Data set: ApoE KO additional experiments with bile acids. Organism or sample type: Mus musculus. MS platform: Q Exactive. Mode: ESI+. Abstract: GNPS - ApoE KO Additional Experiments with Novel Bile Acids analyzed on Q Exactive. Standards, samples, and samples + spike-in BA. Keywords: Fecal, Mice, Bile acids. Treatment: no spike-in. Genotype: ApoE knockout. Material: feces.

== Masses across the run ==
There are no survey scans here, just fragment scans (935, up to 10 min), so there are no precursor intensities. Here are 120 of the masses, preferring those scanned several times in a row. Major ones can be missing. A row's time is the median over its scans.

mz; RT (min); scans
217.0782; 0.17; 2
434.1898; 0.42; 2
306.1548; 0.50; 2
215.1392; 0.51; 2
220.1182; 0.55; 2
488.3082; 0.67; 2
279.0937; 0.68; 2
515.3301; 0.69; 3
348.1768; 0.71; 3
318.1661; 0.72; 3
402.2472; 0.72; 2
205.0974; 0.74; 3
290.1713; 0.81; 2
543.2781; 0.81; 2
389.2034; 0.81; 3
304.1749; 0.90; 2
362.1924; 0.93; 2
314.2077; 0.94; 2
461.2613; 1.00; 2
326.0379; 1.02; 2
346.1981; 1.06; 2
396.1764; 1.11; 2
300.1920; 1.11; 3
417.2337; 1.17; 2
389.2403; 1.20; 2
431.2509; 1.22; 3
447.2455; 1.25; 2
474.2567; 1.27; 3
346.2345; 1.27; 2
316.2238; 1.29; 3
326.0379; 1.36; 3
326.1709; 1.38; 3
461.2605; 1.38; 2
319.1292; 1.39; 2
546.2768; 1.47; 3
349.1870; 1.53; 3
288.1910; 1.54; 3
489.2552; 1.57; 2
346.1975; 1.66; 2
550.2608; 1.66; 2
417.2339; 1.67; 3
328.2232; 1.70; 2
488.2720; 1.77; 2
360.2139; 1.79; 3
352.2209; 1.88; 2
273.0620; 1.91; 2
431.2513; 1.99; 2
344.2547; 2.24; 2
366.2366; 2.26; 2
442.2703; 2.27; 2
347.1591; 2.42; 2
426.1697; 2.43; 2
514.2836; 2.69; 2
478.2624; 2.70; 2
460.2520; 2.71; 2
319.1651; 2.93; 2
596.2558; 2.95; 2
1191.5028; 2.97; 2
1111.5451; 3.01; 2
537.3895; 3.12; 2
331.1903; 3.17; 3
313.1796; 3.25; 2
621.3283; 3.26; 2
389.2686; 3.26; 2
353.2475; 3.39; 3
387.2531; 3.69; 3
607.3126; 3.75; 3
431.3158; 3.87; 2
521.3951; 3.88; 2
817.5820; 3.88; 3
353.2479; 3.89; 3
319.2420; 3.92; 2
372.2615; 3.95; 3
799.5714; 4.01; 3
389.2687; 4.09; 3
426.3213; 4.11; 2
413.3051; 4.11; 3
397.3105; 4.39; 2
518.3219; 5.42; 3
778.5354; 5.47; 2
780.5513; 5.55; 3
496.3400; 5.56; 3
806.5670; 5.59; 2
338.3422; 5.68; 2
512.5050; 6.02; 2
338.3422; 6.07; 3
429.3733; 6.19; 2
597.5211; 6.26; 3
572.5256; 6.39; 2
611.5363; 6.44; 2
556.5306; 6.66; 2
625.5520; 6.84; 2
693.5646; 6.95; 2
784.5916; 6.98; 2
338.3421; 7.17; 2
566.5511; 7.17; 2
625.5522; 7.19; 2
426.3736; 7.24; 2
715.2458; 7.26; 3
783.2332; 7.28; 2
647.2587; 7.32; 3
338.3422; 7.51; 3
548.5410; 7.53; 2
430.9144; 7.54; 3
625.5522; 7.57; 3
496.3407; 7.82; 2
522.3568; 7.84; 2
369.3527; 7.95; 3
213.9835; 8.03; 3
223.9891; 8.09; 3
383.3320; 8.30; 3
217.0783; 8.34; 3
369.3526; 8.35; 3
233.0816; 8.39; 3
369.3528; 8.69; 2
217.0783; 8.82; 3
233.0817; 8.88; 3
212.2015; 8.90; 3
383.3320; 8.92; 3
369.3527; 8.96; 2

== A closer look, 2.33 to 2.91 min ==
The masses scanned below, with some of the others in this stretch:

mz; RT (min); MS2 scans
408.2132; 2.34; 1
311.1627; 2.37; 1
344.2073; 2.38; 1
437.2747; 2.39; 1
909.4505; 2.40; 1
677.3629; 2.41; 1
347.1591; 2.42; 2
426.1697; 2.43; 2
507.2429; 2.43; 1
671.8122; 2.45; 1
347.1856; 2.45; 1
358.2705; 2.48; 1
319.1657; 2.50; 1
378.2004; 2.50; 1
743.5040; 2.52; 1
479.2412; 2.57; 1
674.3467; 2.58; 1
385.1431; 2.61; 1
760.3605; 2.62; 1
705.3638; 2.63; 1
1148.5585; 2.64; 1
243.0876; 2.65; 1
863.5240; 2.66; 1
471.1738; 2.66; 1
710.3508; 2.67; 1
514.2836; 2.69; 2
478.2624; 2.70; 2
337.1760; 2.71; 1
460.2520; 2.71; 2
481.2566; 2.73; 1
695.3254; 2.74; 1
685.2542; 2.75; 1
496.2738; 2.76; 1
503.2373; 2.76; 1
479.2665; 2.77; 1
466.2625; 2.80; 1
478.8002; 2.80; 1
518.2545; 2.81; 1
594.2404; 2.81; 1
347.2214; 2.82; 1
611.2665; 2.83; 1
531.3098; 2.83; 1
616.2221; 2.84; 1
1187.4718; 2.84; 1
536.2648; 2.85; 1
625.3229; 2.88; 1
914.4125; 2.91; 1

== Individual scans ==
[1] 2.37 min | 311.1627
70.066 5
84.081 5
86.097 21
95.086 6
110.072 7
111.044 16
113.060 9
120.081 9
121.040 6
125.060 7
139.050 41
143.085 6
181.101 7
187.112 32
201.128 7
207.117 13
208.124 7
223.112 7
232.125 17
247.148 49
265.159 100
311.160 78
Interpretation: By mass alone: 143.085 C11H11+, 125.060 C7H9O2+, 120.081 C8H10N+, 113.060 C6H9O2+, 111.044 C6H7O2+, 95.086 C7H11+, 86.097 C5H12N+, 84.081 C5H10N+, 70.066 C4H8N+. Formula: undetermined. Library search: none.

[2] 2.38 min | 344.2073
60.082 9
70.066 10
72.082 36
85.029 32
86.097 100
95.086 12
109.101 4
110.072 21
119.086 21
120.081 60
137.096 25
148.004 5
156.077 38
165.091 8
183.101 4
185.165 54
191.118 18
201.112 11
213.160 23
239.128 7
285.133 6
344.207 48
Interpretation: A weak lead: CAR 10:2;O2, C17H29NO6, [M+H]+. (p = 0.61).
Fragment ions:
m/z 60.082 C3H10N+
m/z 70.066 C4H8N+
m/z 72.082 C4H10N+
m/z 85.029 C4H5O2+
m/z 86.097 C5H12N+
m/z 95.086 C7H11+
m/z 109.101 C8H13+
m/z 119.086 C9H11+
m/z 120.081 C8H10N+
m/z 137.096 C9H13O+
m/z 165.091 C10H13O2+
m/z 183.101 C10H15O3+
m/z 201.112 C10H17O4+
m/z 239.128 C13H19O4+
m/z 285.133 C14H21O6+ loss of C3H9N
m/z 344.207 C17H30NO6+ (precursor)

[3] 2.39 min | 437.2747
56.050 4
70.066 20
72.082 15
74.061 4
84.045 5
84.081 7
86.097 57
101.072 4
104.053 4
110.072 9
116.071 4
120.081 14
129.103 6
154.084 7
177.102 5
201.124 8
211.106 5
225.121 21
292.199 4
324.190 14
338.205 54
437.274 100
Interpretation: Ion C20H38N4NaO5+, likely [M+Na]+ of C20H38N4O5; structure open. (p = 0.84). Class: Polypeptides. Another ion of the same compound would help confirm this.
Fragment ions:
m/z 56.050 C3H6N+
m/z 70.066 C4H8N+
m/z 72.082 C4H10N+
m/z 74.061 C3H8NO+
m/z 84.045 C4H6NO+
m/z 84.081 C5H10N+
m/z 86.097 C5H12N+
m/z 101.072 C4H9N2O+
m/z 110.072 C5H8N3+
m/z 116.071 C5H10NO2+
m/z 120.081 C8H10N+
m/z 129.103 C6H13N2O+
m/z 154.084 C6H13NNaO2+
m/z 177.102 C10H13N2O+
m/z 201.124 C9H17N2O3+
m/z 211.106 C8H16N2NaO3+
m/z 225.121 C9H18N2NaO3+
m/z 292.199 C14H27N3NaO2+
m/z 324.190 C14H27N3NaO4+
m/z 338.205 C15H29N3NaO4+ loss of C5H9NO
m/z 437.274 C20H38N4NaO5+ (precursor)

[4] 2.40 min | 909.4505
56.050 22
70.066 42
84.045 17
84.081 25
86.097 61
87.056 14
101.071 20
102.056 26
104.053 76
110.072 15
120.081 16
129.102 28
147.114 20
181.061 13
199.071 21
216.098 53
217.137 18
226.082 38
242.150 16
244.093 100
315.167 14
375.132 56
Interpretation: By mass alone: 147.114 C6H15N2O2+, 129.102 C6H13N2O+, 120.081 C8H10N+, 110.072 C5H8N3+, 102.056 C4H8NO2+, 101.071 C4H9N2O+, 87.056 C3H7N2O+, 86.097 C5H12N+, 84.081 C5H10N+, 84.045 C4H6NO+. Formula: undetermined. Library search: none.

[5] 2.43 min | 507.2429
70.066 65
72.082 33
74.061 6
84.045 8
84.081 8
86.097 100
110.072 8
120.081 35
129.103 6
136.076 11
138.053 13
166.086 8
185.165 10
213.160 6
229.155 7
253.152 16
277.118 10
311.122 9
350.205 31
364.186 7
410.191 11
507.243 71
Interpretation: By mass alone: 136.076 C8H10NO+, 129.103 C6H13N2O+, 120.081 C8H10N+, 110.072 C5H8N3+, 86.097 C5H12N+, 84.081 C5H10N+, 84.045 C4H6NO+, 74.061 C3H8NO+, 72.082 C4H10N+, 70.066 C4H8N+. Formula: undetermined. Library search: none.

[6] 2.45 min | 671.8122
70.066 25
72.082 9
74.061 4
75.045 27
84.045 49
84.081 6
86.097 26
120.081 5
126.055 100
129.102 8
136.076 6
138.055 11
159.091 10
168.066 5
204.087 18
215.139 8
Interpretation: By mass alone: 159.091 C10H11N2+, 138.055 C7H8NO2+, 136.076 C8H10NO+, 129.102 C6H13N2O+, 126.055 C6H8NO2+, 86.097 C5H12N+, 84.081 C5H10N+, 84.045 C4H6NO+, 75.045 C3H7O2+, 72.082 C4H10N+, 70.066 C4H8N+. Formula: undetermined. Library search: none.

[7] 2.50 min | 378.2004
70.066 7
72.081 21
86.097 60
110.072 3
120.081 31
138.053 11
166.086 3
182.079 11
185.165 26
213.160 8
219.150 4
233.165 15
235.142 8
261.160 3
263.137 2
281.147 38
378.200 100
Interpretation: By mass alone: 120.081 C8H10N+, 110.072 C5H8N3+, 86.097 C5H12N+, 72.081 C4H10N+, 70.066 C4H8N+. Ranked ion formulas (unconfirmed): C17H29N3NaO5+ 0.11. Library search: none.

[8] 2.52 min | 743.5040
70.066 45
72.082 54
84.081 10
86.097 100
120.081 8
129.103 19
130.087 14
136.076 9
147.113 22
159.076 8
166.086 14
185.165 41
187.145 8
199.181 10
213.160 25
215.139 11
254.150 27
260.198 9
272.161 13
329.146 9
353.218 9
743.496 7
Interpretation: By mass alone: 159.076 C6H11N2O3+, 147.113 C6H15N2O2+, 136.076 C8H10NO+, 130.087 C6H12NO2+, 129.103 C6H13N2O+, 120.081 C8H10N+, 86.097 C5H12N+, 84.081 C5H10N+, 72.082 C4H10N+, 70.066 C4H8N+. Formula: undetermined. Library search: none.

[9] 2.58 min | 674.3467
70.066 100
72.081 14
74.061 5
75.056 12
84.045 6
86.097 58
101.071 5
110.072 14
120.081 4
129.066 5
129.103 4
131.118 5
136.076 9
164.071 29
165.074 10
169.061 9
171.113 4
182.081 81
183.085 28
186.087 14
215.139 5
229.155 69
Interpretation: By mass alone: 169.061 C7H9N2O3+, 136.076 C8H10NO+, 129.066 C5H9N2O2+, 110.072 C5H8N3+, 86.097 C5H12N+, 84.045 C4H6NO+, 75.056 C2H7N2O+, 74.061 C3H8NO+, 72.081 C4H10N+, 70.066 C4H8N+. Formula: undetermined. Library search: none.

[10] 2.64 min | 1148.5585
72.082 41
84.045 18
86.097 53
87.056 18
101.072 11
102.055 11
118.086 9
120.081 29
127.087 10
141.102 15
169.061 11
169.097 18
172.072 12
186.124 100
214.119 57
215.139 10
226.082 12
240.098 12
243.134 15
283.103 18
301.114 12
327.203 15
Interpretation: By mass alone: 172.072 C6H10N3O3+, 169.061 C7H9N2O3+, 127.087 C6H11N2O+, 120.081 C8H10N+, 118.086 C5H12NO2+, 102.055 C4H8NO2+, 101.072 C4H9N2O+, 87.056 C3H7N2O+, 86.097 C5H12N+, 84.045 C4H6NO+, 72.082 C4H10N+. Formula: undetermined. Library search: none.

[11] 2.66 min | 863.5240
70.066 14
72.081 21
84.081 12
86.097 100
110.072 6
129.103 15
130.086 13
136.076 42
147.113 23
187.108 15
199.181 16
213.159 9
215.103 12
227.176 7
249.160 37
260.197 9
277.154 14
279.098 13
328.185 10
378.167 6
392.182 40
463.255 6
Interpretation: By mass alone: 147.113 C6H15N2O2+, 136.076 C8H10NO+, 130.086 C6H12NO2+, 129.103 C6H13N2O+, 110.072 C5H8N3+, 86.097 C5H12N+, 84.081 C5H10N+, 72.081 C4H10N+, 70.066 C4H8N+. Formula: undetermined. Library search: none.

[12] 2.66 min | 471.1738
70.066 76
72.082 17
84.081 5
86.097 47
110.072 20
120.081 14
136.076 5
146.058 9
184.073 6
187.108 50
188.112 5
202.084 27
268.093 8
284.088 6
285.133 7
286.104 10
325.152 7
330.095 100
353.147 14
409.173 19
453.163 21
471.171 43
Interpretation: Mass differences fit H2O to 453.163. By mass alone: 136.076 C8H10NO+, 120.081 C8H10N+, 110.072 C5H8N3+, 86.097 C5H12N+, 72.082 C4H10N+, 70.066 C4H8N+. Ranked ion formulas (unconfirmed): C22H28N2NaO8+ 0.36; C20H23N8O6+ 0.27. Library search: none.

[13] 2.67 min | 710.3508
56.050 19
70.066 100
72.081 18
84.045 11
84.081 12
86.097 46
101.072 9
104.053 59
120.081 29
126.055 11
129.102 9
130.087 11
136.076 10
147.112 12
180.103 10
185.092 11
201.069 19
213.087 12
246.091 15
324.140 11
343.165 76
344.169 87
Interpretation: By mass alone: 147.112 C6H15N2O2+, 136.076 C8H10NO+, 130.087 C6H12NO2+, 129.102 C6H13N2O+, 126.055 C6H8NO2+, 120.081 C8H10N+, 101.072 C4H9N2O+, 86.097 C5H12N+, 84.081 C5H10N+, 84.045 C4H6NO+, 72.081 C4H10N+, 70.066 C4H8N+. Formula: undetermined. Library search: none.

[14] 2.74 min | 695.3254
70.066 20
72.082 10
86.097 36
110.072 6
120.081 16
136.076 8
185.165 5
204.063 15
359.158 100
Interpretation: By mass alone: 120.081 C8H10N+, 110.072 C5H8N3+, 86.097 C5H12N+, 72.082 C4H10N+, 70.066 C4H8N+. Formula: undetermined. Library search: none.

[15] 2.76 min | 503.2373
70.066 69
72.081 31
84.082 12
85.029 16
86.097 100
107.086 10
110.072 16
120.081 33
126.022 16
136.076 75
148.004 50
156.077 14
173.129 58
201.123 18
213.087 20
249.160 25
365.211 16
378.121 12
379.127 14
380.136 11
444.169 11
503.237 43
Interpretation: By mass alone: 173.129 C8H17N2O2+, 156.077 C6H10N3O2+, 136.076 C8H10NO+, 120.081 C8H10N+, 110.072 C5H8N3+, 107.086 C8H11+, 86.097 C5H12N+, 85.029 C4H5O2+, 84.082 C5H10N+, 72.081 C4H10N+, 70.066 C4H8N+. Formula: undetermined. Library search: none.

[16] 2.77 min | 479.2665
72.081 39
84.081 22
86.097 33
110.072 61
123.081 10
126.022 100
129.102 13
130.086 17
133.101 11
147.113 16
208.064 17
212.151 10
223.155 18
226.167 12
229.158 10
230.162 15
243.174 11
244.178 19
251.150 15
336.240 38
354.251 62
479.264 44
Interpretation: Tentatively CC(CCC(=O)NCCS(=O)(=O)O)C1CCC2C3C(O)CC4CC(=O)CCC4(C)C3CC(O)C12C or a related isomer (C26H43NO7S, [M+H-2H2O]+). (p = 0.64) Class: Steroids and steroid derivatives. What was isolated is the M+1 isotope of that ion.

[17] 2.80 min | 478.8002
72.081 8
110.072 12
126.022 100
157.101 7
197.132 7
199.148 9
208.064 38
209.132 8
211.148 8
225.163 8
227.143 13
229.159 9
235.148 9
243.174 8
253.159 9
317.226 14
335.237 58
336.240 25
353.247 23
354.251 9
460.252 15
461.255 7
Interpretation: By mass alone: 157.101 C12H13+, 110.072 C5H8N3+, 72.081 C4H10N+. Formula: undetermined. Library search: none.

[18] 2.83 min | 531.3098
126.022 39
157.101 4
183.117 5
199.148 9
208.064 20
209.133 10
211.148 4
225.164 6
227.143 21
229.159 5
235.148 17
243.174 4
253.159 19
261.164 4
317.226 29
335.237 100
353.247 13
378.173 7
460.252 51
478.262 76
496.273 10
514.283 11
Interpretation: Ion C26H47N2O7S+, likely [M+NH4]+ of C26H43NO7S; structure open. (p = 0.98).
Fragment ions:
m/z 126.022 C2H8NO3S+
m/z 157.101 C12H13+
m/z 183.117 C14H15+
m/z 199.148 C15H19+
m/z 208.064 C7H14NO4S+
m/z 211.148 C16H19+
m/z 225.164 C17H21+
m/z 227.143 C16H19O+
m/z 229.159 C16H21O+
m/z 243.174 C17H23O+
m/z 460.252 C26H38NO4S+
m/z 478.262 C26H40NO5S+ loss of 2 H2O + NH3
m/z 496.273 C26H42NO6S+ loss of H2O + NH3
m/z 514.283 C26H44NO7S+ loss of NH3
Structure candidates for C26H43NO7S [M+NH4]+, most likely first:
7-oxo-taurodeoxycholate, CC(CCC(=O)NCCS(=O)(=O)O)C1CCC2C3C(=O)CC4CC(O)CCC4(C)C3CC(O)C12C, p=0.44
something else, p=0.56

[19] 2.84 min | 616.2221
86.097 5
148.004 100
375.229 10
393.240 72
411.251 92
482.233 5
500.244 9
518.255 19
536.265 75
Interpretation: Ion C26H43NNaO10S2+, likely [M+Na]+ of C26H43NO10S2; structure open. (p = 0.97).
Fragment ions:
m/z 86.097 C5H12N+
m/z 411.251 C24H36NaO4+
m/z 518.255 C26H41NNaO6S+ loss of H2O4S
m/z 536.265 C26H43NNaO7S+ loss of SO3
Structure candidates for C26H43NO10S2 [M+Na]+, most likely first:
CC(CCC(=O)NCCS(=O)(=O)O)C1CCC2C3C(=O)CC4CC(OS(=O)(=O)O)CCC4(C)C3CC(O)C12C (in silico), p=0.07
CC(CCC(=O)NCCS(=O)(=O)O)C1CCC2C3C(OS(=O)(=O)O)CC4CC(=O)CCC4(C)C3CC(O)C12C (in silico), p=0.04
something else, p=0.89

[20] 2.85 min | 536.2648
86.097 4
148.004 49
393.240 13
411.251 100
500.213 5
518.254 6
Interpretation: Appears at about the same time as scan 18, and together they fit one molecule, C26H43NO7S, as [M+NH4]+ there and [M+Na]+ here. Likely CC(CCC(=O)NCCS(=O)(=O)O)C1CCC2C3C(O)CC4CC(=O)CCC4(C)C3CC(O)C12C or a close isomer (C26H43NO7S, [M+Na]+). (p = 0.79).
Fragment ions:
m/z 86.097 C5H12N+
m/z 411.251 C24H36NaO4+
m/z 518.254 C26H41NNaO6S+ loss of H2O
Structure candidates for C26H43NO7S [M+Na]+, most likely first:
CC(CCC(=O)NCCS(=O)(=O)O)C1CCC2C3C(O)CC4CC(=O)CCC4(C)C3CC(O)C12C, p=0.29
something else, p=0.71

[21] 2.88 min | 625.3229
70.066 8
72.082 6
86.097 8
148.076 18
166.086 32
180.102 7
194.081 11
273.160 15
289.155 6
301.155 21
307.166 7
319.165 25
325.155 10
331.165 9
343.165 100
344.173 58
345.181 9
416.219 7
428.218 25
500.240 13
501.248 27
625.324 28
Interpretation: Tentative composition C33H45N4O8+. The call may need more than this one scan. (p = 0.53).
Fragment ions:
m/z 70.066 C4H8N+
m/z 72.082 C4H10N+
m/z 86.097 C5H12N+
m/z 148.076 C9H10NO+
m/z 166.086 C9H12NO2+
m/z 180.102 C10H14NO2+
m/z 194.081 C10H12NO3+
m/z 273.160 C16H21N2O2+
m/z 289.155 C16H21N2O3+
m/z 301.155 C17H21N2O3+
m/z 307.166 C16H23N2O4+
m/z 319.165 C17H23N2O4+
m/z 325.155 C19H21N2O3+
m/z 331.165 C18H23N2O4+
m/z 343.165 C19H23N2O4+
m/z 344.173 C19H24N2O4+•
m/z 345.181 C19H25N2O4+
m/z 416.219 C22H30N3O5+
m/z 428.218 C23H30N3O5+
m/z 500.240 C26H34N3O7+
m/z 625.324 C33H45N4O8+ (precursor)

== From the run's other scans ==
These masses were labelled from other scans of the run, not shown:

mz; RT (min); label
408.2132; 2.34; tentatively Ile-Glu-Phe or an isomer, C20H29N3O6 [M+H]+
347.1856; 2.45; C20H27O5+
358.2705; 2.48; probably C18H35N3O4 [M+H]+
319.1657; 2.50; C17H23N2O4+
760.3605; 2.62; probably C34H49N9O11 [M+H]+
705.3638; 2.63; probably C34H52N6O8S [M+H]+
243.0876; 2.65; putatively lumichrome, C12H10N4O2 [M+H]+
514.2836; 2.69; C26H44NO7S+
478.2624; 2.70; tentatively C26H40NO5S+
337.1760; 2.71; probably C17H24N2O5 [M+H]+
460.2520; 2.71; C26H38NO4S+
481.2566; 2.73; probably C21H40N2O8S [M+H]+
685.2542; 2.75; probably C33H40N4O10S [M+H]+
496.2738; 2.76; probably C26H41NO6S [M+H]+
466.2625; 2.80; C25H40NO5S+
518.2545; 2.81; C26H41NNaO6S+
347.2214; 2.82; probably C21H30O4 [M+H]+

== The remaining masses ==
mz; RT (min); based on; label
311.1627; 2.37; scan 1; not assigned
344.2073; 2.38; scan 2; tentatively CAR 10:2;O2, C17H29NO6 [M+H]+
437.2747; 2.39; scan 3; probably C20H38N4O5 [M+Na]+
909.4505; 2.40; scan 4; not assigned
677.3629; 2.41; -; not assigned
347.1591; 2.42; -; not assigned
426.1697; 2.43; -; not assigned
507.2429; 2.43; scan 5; not assigned
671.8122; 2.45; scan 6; not assigned
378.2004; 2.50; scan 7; not assigned
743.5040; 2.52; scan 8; not assigned
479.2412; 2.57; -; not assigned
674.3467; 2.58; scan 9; not assigned
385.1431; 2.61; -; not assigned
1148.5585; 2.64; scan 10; not assigned
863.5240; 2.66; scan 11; not assigned
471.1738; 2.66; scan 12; not assigned
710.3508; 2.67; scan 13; not assigned
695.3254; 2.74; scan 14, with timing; probably [2M+Na]+ of the molecule that gives 337.1760 (C17H24N2O5)
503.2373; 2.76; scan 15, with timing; probably [M+Na]+ of the molecule that gives 481.2566 (C21H40N2O8S)
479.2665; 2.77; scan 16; perhaps an isotope peak of C26H40NO5S+
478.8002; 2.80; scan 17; not assigned
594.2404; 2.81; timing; probably [M+H]+ of the molecule that gives 616.2221 (C26H43NO10S2)
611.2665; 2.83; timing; probably [M+NH4]+ of the molecule that gives 616.2221 (C26H43NO10S2)
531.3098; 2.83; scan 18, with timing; probably [M+NH4]+ of the molecule that gives 536.2648 (C26H43NO7S)
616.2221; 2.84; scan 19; probably C26H43NO10S2 [M+Na]+
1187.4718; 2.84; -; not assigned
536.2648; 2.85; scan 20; likely CC(CCC(=O)NCCS(=O)(=O)O)C1CCC2C3C(O)CC4CC(=O)CCC4(C)C3CC(O)C12C or an isomer, C26H43NO7S [M+Na]+
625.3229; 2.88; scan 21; tentatively C33H45N4O8+
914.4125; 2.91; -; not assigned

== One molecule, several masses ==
- At 2.71 min, 2 masses probably come from one molecule, C17H24N2O5: 337.1760 [M+H]+ and 695.3254 [2M+Na]+.
- At 2.73 min, 2 masses probably come from one molecule, C21H40N2O8S: 481.2566 [M+H]+ and 503.2373 [M+Na]+.
- At 2.84 min, 3 masses probably come from one molecule, C26H43NO10S2: 616.2221 [M+Na]+, 594.2404 [M+H]+ and 611.2665 [M+NH4]+.
- At 2.85 min, 2 masses probably come from one molecule, likely CC(CCC(=O)NCCS(=O)(=O)O)C1CCC2C3C(O)CC4CC(=O)CCC4(C)C3CC(O)C12C or an isomer (C26H43NO7S): 536.2648 [M+Na]+ and 531.3098 [M+NH4]+.